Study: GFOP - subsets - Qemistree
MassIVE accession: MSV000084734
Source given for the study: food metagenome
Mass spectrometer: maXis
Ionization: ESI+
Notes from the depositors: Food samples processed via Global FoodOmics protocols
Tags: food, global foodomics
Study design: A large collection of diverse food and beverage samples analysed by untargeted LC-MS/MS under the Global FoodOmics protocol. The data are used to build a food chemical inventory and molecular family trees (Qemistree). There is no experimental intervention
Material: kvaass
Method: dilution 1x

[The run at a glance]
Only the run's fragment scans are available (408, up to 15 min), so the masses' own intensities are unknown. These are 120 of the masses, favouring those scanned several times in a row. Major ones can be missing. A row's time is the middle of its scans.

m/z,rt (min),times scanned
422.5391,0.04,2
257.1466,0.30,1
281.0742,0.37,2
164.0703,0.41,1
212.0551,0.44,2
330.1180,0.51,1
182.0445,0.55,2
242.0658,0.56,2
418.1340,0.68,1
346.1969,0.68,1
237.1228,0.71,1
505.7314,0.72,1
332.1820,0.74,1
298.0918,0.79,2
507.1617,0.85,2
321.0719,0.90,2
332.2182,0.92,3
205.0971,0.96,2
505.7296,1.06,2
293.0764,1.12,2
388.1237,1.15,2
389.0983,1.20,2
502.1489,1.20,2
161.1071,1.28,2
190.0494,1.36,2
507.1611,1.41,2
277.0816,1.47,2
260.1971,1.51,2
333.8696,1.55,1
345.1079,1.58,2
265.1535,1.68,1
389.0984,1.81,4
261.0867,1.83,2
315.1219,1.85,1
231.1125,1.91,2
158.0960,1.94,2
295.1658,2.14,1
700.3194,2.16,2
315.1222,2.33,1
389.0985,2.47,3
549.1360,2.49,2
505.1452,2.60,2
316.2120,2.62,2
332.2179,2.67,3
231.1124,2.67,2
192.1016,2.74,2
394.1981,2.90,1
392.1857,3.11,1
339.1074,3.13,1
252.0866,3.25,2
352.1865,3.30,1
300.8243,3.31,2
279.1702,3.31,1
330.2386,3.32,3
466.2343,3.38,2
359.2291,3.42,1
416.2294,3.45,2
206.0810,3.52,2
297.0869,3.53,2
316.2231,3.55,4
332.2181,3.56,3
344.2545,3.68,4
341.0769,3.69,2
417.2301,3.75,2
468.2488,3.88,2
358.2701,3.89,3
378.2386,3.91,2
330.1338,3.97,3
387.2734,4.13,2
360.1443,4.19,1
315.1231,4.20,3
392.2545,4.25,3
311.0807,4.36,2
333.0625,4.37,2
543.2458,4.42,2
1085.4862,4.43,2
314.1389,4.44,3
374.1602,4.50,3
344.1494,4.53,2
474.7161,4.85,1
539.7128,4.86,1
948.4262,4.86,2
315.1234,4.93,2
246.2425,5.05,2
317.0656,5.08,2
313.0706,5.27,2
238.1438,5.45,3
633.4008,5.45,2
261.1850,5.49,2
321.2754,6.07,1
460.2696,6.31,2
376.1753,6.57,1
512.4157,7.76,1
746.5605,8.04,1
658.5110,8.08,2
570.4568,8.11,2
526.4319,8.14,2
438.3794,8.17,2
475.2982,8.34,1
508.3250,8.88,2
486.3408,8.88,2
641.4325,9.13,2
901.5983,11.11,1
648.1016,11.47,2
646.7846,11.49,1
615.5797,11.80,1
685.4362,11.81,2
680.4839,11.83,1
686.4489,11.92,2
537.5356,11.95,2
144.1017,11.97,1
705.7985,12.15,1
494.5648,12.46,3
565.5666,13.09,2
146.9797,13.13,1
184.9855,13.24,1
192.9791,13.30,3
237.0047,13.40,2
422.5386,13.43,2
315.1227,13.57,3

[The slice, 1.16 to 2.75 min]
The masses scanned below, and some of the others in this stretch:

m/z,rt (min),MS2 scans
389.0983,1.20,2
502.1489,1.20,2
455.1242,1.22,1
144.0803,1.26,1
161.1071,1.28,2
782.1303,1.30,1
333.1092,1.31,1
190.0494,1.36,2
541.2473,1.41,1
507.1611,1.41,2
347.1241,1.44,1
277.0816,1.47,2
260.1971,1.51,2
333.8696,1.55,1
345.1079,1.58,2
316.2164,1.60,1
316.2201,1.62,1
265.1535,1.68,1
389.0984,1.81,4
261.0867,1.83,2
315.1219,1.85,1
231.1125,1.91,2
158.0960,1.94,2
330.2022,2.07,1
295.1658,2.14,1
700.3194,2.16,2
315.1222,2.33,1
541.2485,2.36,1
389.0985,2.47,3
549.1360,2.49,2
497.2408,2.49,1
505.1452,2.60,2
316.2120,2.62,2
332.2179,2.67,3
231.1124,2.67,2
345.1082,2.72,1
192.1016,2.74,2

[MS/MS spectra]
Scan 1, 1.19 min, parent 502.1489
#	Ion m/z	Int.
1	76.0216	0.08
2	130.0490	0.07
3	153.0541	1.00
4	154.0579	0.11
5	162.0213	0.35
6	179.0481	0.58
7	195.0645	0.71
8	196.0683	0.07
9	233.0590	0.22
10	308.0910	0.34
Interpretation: Likely formula C20H27N3O10S ([M+H]+, ion C20H28N3O10S+). Class: Carboxylic acids and derivatives.
Peak formulas, by exact mass:
  195.0645 C10H11O4+
  162.0213 C5H8NO3S+
  153.0541 C8H9O3+
  130.0490 C5H8NO3+
  76.0216 C2H6NS+

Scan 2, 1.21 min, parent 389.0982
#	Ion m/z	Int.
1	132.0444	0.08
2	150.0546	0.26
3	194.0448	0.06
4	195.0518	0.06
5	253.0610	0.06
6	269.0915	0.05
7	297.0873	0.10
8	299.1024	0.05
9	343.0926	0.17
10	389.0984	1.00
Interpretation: Likely formula C18H16N2O8 ([M+H]+, ion C18H17N2O8+).
Peak formulas, by exact mass:
  389.0984 precursor
  343.0926 C17H15N2O6+ (CH2O2 lost)
  299.1024 C16H15N2O4+ (C2H2O4 lost)
  297.0873 C16H13N2O4+ (C2H4O4 lost)
  269.0915 C15H13N2O3+
  253.0610 C14H9N2O3+
  195.0518 C9H9NO4+•
  194.0448 C9H8NO4+
  150.0546 C8H8NO2+
  132.0444 C8H6NO+

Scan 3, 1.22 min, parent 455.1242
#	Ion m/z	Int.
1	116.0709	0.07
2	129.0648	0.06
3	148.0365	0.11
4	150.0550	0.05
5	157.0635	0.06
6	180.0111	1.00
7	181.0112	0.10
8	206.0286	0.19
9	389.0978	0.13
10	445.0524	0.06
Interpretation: Low-mass fragments fit 129.0648 C5H9N2O2+, 116.0709 C5H10NO2+. No confident formula. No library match.

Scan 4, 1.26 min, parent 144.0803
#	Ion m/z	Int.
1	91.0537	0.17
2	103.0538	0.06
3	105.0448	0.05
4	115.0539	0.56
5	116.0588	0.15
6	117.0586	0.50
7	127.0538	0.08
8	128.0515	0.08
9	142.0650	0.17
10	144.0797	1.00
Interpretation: Ion formula C10H10N+; adduct and structure open.

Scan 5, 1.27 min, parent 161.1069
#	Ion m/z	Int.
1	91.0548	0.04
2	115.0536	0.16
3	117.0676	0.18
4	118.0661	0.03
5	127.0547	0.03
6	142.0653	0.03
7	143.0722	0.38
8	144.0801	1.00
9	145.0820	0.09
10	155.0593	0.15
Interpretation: [M+H]+ of C10H12N2, probably Tryptamine, NCCc1c[nH]c2ccccc12. Class: Indoles and derivatives.
Ranked candidates for C10H12N2 [M+H]+:
  Tryptamine, NCCc1c[nH]c2ccccc12 (83%)
  none of these (17%)
Peak formulas, by exact mass:
  144.0801 C10H10N+ (NH3 lost)
  143.0722 C10H9N+•
  115.0536 C9H7+ (CH6N2 lost)
  91.0548 C7H7+ (C3H6N2 lost)

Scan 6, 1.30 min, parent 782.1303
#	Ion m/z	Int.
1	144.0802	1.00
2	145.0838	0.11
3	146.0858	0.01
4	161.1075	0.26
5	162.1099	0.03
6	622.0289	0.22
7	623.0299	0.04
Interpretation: Low-mass fragments fit 161.1075 C10H13N2+, 144.0802 C10H10N+. No confident formula. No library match.

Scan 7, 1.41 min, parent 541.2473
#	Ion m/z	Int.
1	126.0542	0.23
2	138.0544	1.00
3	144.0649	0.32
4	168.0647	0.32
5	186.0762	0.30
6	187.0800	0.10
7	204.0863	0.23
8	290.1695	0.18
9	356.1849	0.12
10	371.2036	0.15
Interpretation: Low-mass fragments fit 144.0649 C6H10NO3+, 138.0544 C7H8NO2+. No confident formula. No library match.

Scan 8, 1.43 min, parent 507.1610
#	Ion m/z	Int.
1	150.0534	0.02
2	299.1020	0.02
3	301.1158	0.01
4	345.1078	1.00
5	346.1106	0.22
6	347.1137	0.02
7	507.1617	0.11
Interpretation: Likely formula C23H26N2O11 ([M+H]+, ion C23H27N2O11+).
Ranked candidates:
  2-Decarboxybetanin, O=C(O)C1=CC(=CC=[N+]2CCc3cc(OC4OC(CO)C(O)C(O)C4O)c(O)cc32)CC(C(=O)O)N1 as [M]+ (9%)
  O=C(O)C1CC(C=CN2c3cc(O)c(OC4OC(CO)C(O)C(O)C4O)cc3CC2C(=O)O)=CC=N1 as [M+H]+ (7%)
  none of these (84%)
Peak formulas, by exact mass:
  507.1617 precursor
  345.1078 C17H17N2O6+

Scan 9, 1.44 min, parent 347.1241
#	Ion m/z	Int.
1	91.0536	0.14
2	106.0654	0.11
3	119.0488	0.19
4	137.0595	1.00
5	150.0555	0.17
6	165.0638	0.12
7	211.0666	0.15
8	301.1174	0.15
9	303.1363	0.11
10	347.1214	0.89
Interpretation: Losses from the precursor: CH2O2 to 301.1174. Low-mass fragments fit 106.0654 C7H8N+, 91.0536 C7H7+. No confident formula. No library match.

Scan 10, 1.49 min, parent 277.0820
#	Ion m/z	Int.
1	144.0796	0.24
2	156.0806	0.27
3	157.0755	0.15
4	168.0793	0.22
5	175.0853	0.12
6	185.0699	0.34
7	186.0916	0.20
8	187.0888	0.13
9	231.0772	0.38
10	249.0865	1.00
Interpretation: Tentative composition C13H13N2O5+.
Peak formulas, by exact mass:
  249.0865 C12H13N2O4+ (CO lost)
  186.0916 C12H12NO+ (CHNO4 lost)
  185.0699 C11H9N2O+ (C2H4O4 lost)
  175.0853 C10H11N2O+
  168.0793 C12H10N+
  157.0755 C10H9N2+
  156.0806 C11H10N+
  144.0796 C10H10N+

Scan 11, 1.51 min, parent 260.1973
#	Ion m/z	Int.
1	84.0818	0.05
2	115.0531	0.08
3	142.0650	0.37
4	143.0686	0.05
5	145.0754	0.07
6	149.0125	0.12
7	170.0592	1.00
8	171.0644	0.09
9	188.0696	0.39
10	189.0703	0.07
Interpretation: No confident formula. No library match.

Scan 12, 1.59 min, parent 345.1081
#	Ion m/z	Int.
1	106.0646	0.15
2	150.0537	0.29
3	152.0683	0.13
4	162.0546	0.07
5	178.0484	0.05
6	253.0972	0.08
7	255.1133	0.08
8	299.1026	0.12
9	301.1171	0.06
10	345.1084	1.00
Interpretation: Ion formula C17H17N2O6+; adduct and structure open.
Ranked candidates for C17H16N2O6 [M+H]+:
  O=C(O)C1CC(C=CN2c3cc(O)c(O)cc3CC2C(=O)O)=CC=N1 (10%)
  O=C1C=C2CCN(C=CC3=CC(=C(O)O)NC(C(=O)O)C3)C2=CC1=O (in silico) (3%)
  none of these (87%)
Peak formulas, by exact mass:
  345.1084 precursor
  301.1171 C16H17N2O4+ (CO2 lost)
  299.1026 C16H15N2O4+ (CH2O2 lost)
  253.0972 C15H13N2O2+ (C2H4O4 lost)
  178.0484 C9H8NO3+
  162.0546 C9H8NO2+
  150.0537 C8H8NO2+
  106.0646 C7H8N+

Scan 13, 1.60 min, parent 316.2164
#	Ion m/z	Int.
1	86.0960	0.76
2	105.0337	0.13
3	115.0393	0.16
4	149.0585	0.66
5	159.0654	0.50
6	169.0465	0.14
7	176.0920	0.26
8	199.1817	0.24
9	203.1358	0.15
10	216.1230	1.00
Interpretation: Low-mass fragments fit 86.0960 C5H12N+. Commonly read as 86.0960 (leucine or isoleucine immonium), though other structures fit. No confident formula. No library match.

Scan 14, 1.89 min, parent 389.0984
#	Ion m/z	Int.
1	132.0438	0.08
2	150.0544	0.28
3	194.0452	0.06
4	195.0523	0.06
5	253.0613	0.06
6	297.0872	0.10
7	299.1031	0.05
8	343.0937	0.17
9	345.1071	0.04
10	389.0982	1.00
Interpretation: Likely formula C18H16N2O8 ([M+H]+, ion C18H17N2O8+).
Peak formulas, by exact mass:
  389.0982 precursor
  345.1071 C17H17N2O6+ (CO2 lost)
  297.0872 C16H13N2O4+ (C2H4O4 lost)
  195.0523 C9H9NO4+•
  150.0544 C8H8NO2+
  132.0438 C8H6NO+

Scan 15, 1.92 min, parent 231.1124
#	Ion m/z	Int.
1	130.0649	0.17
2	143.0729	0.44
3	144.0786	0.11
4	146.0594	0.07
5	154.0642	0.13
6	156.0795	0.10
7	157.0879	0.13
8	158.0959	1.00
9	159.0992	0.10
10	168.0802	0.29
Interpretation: [M+H]+ of Tetrahydroharman-3-carboxylic acid (C13H14N2O2); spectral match. CC1NC(C(=O)O)Cc2c1[nH]c1ccccc21. Compound class: Alkaloids and derivatives / Harmala alkaloids.
Peak formulas, by exact mass:
  168.0802 C12H10N+ (CH5NO2 lost)
  158.0959 C11H12N+ (C2H3NO2 lost)
  157.0879 C11H11N+•
  156.0795 C11H10N+ (C2H5NO2 lost)
  154.0642 C11H8N+ (C2H7NO2 lost)
  146.0594 C9H8NO+ (C4H7NO lost)
  143.0729 C10H9N+•
  130.0649 C9H8N+ indolylmethyl (quinolinium)

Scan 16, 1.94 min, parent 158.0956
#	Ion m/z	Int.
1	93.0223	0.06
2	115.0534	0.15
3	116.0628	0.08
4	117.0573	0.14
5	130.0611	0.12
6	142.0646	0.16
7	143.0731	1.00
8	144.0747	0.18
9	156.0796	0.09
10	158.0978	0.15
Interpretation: Ion formula C11H12N+; adduct and structure open. May be an in-source fragment.
Peak formulas, by exact mass:
  143.0731 C10H9N+•
  142.0646 C10H8N+ (CH4 lost)
  117.0573 C8H7N+•
  115.0534 C9H7+ (C2H5N lost)

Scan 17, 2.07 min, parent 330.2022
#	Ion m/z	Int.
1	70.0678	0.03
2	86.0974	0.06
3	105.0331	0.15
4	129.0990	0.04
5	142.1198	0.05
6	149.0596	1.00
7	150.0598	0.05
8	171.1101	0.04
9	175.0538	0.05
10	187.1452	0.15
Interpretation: Tentative composition C15H28N3O5+. This spectrum alone may not be enough to confirm it.
Peak formulas, by exact mass:
  149.0596 C9H9O2+
  105.0331 C7H5O+

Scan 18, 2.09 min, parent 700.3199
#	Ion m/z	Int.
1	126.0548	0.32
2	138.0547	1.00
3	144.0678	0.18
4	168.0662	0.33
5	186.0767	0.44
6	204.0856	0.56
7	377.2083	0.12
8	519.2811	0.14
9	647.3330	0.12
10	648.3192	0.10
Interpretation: Low-mass fragments fit 138.0547 C7H8NO2+, 126.0548 C6H8NO2+. No confident formula. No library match.

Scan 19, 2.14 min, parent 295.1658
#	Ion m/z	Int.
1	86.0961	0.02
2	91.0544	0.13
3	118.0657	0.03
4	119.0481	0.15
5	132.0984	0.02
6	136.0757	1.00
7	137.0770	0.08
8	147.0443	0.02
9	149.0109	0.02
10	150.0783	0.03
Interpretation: H-Tyr-Leu-OH, CC(C)CC(NC(=O)C(N)Cc1ccc(O)cc1)C(=O)O or a close isomer (C15H22N2O4, [M+H]+). Class: Carboxylic acids and derivatives.
Ranked candidates for C15H22N2O4 [M+H]+:
  H-Tyr-Leu-OH, CC(C)CC(NC(=O)C(N)Cc1ccc(O)cc1)C(=O)O (40%)
  H-Tyr-Ile-OH, CCC(C)C(NC(=O)C(N)Cc1ccc(O)cc1)C(=O)O (9%)
  none of these (51%)
Peak formulas, by exact mass:
  136.0757 C8H10NO+
  119.0481 C8H7O+
  91.0544 C7H7+

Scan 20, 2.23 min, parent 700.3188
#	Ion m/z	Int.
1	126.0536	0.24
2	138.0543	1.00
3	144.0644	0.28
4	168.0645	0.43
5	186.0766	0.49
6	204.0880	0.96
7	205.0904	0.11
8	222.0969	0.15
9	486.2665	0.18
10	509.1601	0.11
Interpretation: Low-mass fragments fit 144.0644 C6H10NO3+, 138.0543 C7H8NO2+. No confident formula. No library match.

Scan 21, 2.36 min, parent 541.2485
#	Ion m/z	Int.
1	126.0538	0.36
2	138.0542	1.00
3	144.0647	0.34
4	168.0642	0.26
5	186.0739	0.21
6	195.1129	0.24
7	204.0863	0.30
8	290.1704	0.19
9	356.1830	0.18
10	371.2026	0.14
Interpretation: Low-mass fragments fit 144.0647 C6H10NO3+. No confident formula. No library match.

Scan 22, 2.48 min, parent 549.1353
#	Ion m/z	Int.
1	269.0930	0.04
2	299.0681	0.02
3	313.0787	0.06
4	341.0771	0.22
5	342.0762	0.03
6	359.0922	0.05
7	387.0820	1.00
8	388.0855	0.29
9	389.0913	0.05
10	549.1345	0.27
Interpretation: Likely formula C24H24N2O13 ([M+H]+, ion C24H25N2O13+).
Ranked candidates for C24H24N2O13 [M+H]+:
  Neobetanin, O=C(O)c1cc(C=CN2c3cc(O)c(OC4OC(CO)C(O)C(O)C4O)cc3CC2C(=O)O)cc(C(=O)O)n1 (42%)
  none of these (58%)
Peak formulas, by exact mass:
  549.1345 precursor
  387.0820 C18H15N2O8+
  341.0771 C17H13N2O6+

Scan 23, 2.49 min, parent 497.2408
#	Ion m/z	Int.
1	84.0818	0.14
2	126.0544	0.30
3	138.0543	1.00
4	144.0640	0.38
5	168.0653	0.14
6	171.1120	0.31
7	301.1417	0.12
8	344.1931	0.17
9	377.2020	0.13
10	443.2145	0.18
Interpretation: Low-mass fragments fit 168.0653 C8H10NO3+, 138.0543 C7H8NO2+, 126.0544 C6H8NO2+. No confident formula. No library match.

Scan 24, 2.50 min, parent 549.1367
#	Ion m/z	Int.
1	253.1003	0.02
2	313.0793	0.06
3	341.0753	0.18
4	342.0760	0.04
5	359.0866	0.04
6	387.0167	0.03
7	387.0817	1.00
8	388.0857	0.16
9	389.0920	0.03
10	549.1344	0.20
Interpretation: Likely formula C24H24N2O13 ([M+H]+, ion C24H25N2O13+).
Ranked candidates for C24H24N2O13 [M+H]+:
  Neobetanin, O=C(O)c1cc(C=CN2c3cc(O)c(OC4OC(CO)C(O)C(O)C4O)cc3CC2C(=O)O)cc(C(=O)O)n1 (42%)
  none of these (58%)
Peak formulas, by exact mass:
  549.1344 precursor
  387.0817 C18H15N2O8+
  359.0866 C17H15N2O7+
  341.0753 C17H13N2O6+

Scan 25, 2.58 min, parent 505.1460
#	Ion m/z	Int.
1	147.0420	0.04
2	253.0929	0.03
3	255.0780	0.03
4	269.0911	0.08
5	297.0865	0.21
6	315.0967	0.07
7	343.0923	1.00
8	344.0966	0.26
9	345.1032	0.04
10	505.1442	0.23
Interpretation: Likely formula C23H24N2O11 ([M+H]+, ion C23H25N2O11+).
Ranked candidates for C23H24N2O11 [M+H]+:
  O=C(O)c1cc(C=CN2CCc3cc(OC4OC(CO)C(O)C(O)C4O)c(O)cc32)cc(C(=O)O)n1 (11%)
  O=C(O)c1cc(C=CN2c3cc(O)c(OC4OC(CO)C(O)C(O)C4O)cc3CC2C(=O)O)ccn1 (10%)
  none of these (79%)
Peak formulas, by exact mass:
  505.1442 precursor
  343.0923 C17H15N2O6+
  315.0967 C16H15N2O5+
  297.0865 C16H13N2O4+
  269.0911 C15H13N2O3+

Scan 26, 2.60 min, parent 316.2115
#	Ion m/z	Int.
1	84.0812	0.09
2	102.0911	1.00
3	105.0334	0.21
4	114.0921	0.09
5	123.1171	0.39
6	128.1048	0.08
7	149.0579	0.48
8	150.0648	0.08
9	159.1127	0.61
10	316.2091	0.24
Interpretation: Tentative composition C16H30NO5+. This spectrum alone may not be enough to confirm it.
Peak formulas, by exact mass:
  316.2091 precursor
  123.1171 C9H15+
  105.0334 C7H5O+
  102.0911 C5H12NO+
  84.0812 C5H10N+

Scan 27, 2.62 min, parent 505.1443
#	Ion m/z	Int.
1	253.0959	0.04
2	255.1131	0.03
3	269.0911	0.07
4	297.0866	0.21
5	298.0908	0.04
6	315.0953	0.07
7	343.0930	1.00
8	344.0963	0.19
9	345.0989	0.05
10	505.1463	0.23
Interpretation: Likely formula C23H24N2O11 ([M+H]+, ion C23H25N2O11+).

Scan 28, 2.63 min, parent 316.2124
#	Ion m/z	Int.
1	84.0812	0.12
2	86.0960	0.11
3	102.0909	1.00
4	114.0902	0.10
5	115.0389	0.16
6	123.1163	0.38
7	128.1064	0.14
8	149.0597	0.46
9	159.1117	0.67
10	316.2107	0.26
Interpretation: Low-mass fragments fit 128.1064 C7H14NO+, 123.1163 C9H15+, 115.0389 C5H7O3+, 102.0909 C5H12NO+, 86.0960 C5H12N+, 84.0812 C5H10N+. No confident formula. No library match.

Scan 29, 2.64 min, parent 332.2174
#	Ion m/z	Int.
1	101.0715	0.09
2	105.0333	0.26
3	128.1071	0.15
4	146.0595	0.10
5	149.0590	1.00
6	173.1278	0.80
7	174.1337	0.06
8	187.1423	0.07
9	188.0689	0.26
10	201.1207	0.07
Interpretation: Likely formula C15H29N3O5 ([M+H]+, ion C15H30N3O5+).
Ranked candidates for C15H29N3O5 [M+H]+:
  Thr-Val-Ile, CCC(C)C(NC(=O)C(NC(=O)C(N)C(C)O)C(C)C)C(=O)O (9%)
  Thr-Val-Leu, CC(C)CC(NC(=O)C(NC(=O)C(N)C(C)O)C(C)C)C(=O)O (4%)
  none of these (87%)
Peak formulas, by exact mass:
  173.1278 C8H17N2O2+
  149.0590 C9H9O2+
  146.0595 C9H8NO+
  128.1071 C7H14NO+
  105.0333 C7H5O+
  101.0715 C4H9N2O+

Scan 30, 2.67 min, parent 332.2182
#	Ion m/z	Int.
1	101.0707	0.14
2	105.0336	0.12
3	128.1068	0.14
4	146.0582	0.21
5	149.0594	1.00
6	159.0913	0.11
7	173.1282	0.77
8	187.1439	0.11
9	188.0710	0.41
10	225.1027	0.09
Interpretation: Likely formula C15H29N3O5 ([M+H]+, ion C15H30N3O5+). This scan alone may not settle the call.
Ranked candidates for C15H29N3O5 [M+H]+:
  Thr-Val-Ile, CCC(C)C(NC(=O)C(NC(=O)C(N)C(C)O)C(C)C)C(=O)O (8%)
  Thr-Val-Leu, CC(C)CC(NC(=O)C(NC(=O)C(N)C(C)O)C(C)C)C(=O)O (4%)
  none of these (88%)
Peak formulas, by exact mass:
  187.1439 C9H19N2O2+
  173.1282 C8H17N2O2+
  159.0913 C10H11N2+
  149.0594 C9H9O2+
  128.1068 C7H14NO+
  105.0336 C7H5O+
  101.0707 C4H9N2O+

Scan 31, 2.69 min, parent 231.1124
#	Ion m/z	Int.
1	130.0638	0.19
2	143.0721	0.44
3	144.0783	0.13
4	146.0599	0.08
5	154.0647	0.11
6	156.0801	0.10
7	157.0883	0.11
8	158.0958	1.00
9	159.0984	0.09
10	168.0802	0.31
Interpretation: [M+H]+, C13H14N2O2, CC1NC(C(=O)O)Cc2c1[nH]c1ccccc21, Tetrahydroharman-3-carboxylic acid [level 2]. (Alkaloids and derivatives > Harmala alkaloids).
Peak formulas, by exact mass:
  168.0802 C12H10N+ (CH5NO2 lost)
  158.0958 C11H12N+ (C2H3NO2 lost)
  157.0883 C11H11N+•
  156.0801 C11H10N+ (C2H5NO2 lost)
  154.0647 C11H8N+ (C2H7NO2 lost)
  146.0599 C9H8NO+ (C4H7NO lost)
  143.0721 C10H9N+•
  130.0638 C9H8N+ indolylmethyl (quinolinium)

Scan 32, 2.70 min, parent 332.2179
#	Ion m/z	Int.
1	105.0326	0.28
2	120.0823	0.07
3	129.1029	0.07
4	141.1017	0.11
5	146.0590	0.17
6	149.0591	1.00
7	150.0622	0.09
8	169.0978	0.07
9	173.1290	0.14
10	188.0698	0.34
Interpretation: Likely formula C15H29N3O5 ([M+H]+, ion C15H30N3O5+). This scan alone may not settle the call.
Ranked candidates for C15H29N3O5 [M+H]+:
  Thr-Val-Ile, CCC(C)C(NC(=O)C(NC(=O)C(N)C(C)O)C(C)C)C(=O)O (8%)
  Thr-Val-Leu, CC(C)CC(NC(=O)C(NC(=O)C(N)C(C)O)C(C)C)C(=O)O (4%)
  none of these (88%)
Peak formulas, by exact mass:
  149.0591 C9H9O2+
  146.0590 C9H8NO+
  141.1017 C7H13N2O+
  105.0326 C7H5O+

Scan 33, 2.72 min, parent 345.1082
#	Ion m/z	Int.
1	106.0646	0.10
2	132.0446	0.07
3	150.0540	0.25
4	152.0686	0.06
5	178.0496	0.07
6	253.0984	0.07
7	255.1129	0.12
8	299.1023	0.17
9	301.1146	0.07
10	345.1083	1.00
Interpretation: Ion formula C17H17N2O6+; adduct and structure open.
Ranked candidates for C17H16N2O6 [M+H]+:
  O=C(O)C1CC(C=CN2c3cc(O)c(O)cc3CC2C(=O)O)=CC=N1 (7%)
  O=C1C=C2CCN(C=CC3=CC(=C(O)O)NC(C(=O)O)C3)C2=CC1=O (in silico) (3%)
  none of these (90%)
Peak formulas, by exact mass:
  345.1083 precursor
  299.1023 C16H15N2O4+ (CH2O2 lost)
  255.1129 C15H15N2O2+ (C2H2O4 lost)
  178.0496 C9H8NO3+
  150.0540 C8H8NO2+
  132.0446 C8H6NO+
  106.0646 C7H8N+

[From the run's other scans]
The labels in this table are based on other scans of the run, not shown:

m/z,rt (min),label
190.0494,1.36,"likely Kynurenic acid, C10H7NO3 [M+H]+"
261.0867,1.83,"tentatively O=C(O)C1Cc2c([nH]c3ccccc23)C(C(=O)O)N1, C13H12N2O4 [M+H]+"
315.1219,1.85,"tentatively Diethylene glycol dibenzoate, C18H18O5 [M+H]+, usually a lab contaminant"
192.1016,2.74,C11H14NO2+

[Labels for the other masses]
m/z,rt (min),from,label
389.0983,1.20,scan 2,probably C18H16N2O8 [M+H]+
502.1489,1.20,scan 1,probably C20H27N3O10S [M+H]+
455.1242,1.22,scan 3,unknown
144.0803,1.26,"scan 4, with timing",probably [M+H-NH3]+ of the molecule that gives 161.1071 (likely Tryptamine)
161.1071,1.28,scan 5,"likely Tryptamine, C10H12N2 [M+H]+"
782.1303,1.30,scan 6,unknown
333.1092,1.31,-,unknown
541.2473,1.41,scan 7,unknown
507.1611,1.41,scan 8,probably C23H26N2O11 [M+H]+
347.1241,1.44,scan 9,unknown
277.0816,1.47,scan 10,tentatively C13H13N2O5+
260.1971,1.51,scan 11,unknown
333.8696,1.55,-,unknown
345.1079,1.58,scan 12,C17H17N2O6+
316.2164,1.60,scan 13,unknown
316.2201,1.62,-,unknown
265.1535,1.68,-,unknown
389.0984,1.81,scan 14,probably C18H16N2O8 [M+H]+
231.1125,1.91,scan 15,"putatively Tetrahydroharman-3-carboxylic acid, C13H14N2O2 [M+H]+"
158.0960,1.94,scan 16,C11H12N+
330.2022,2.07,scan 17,tentatively C15H28N3O5+
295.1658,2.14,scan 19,"H-Tyr-Leu-OH or an isomer, C15H22N2O4 [M+H]+"
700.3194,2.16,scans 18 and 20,unknown
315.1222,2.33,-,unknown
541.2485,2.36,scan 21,unknown
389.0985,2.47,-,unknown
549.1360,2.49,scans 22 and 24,probably C24H24N2O13 [M+H]+
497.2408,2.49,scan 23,unknown
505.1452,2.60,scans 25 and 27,probably C23H24N2O11 [M+H]+
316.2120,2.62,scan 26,tentatively C16H30NO5+
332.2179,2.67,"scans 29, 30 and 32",probably C15H29N3O5 [M+H]+
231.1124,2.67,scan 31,"putatively Tetrahydroharman-3-carboxylic acid, C13H14N2O2 [M+H]+"
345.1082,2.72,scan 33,C17H17N2O6+

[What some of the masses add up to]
- At 1.28 min, 2 masses probably come from one molecule, likely Tryptamine (C10H12N2): 161.1071 [M+H]+ and 144.0803 [M+H-NH3]+.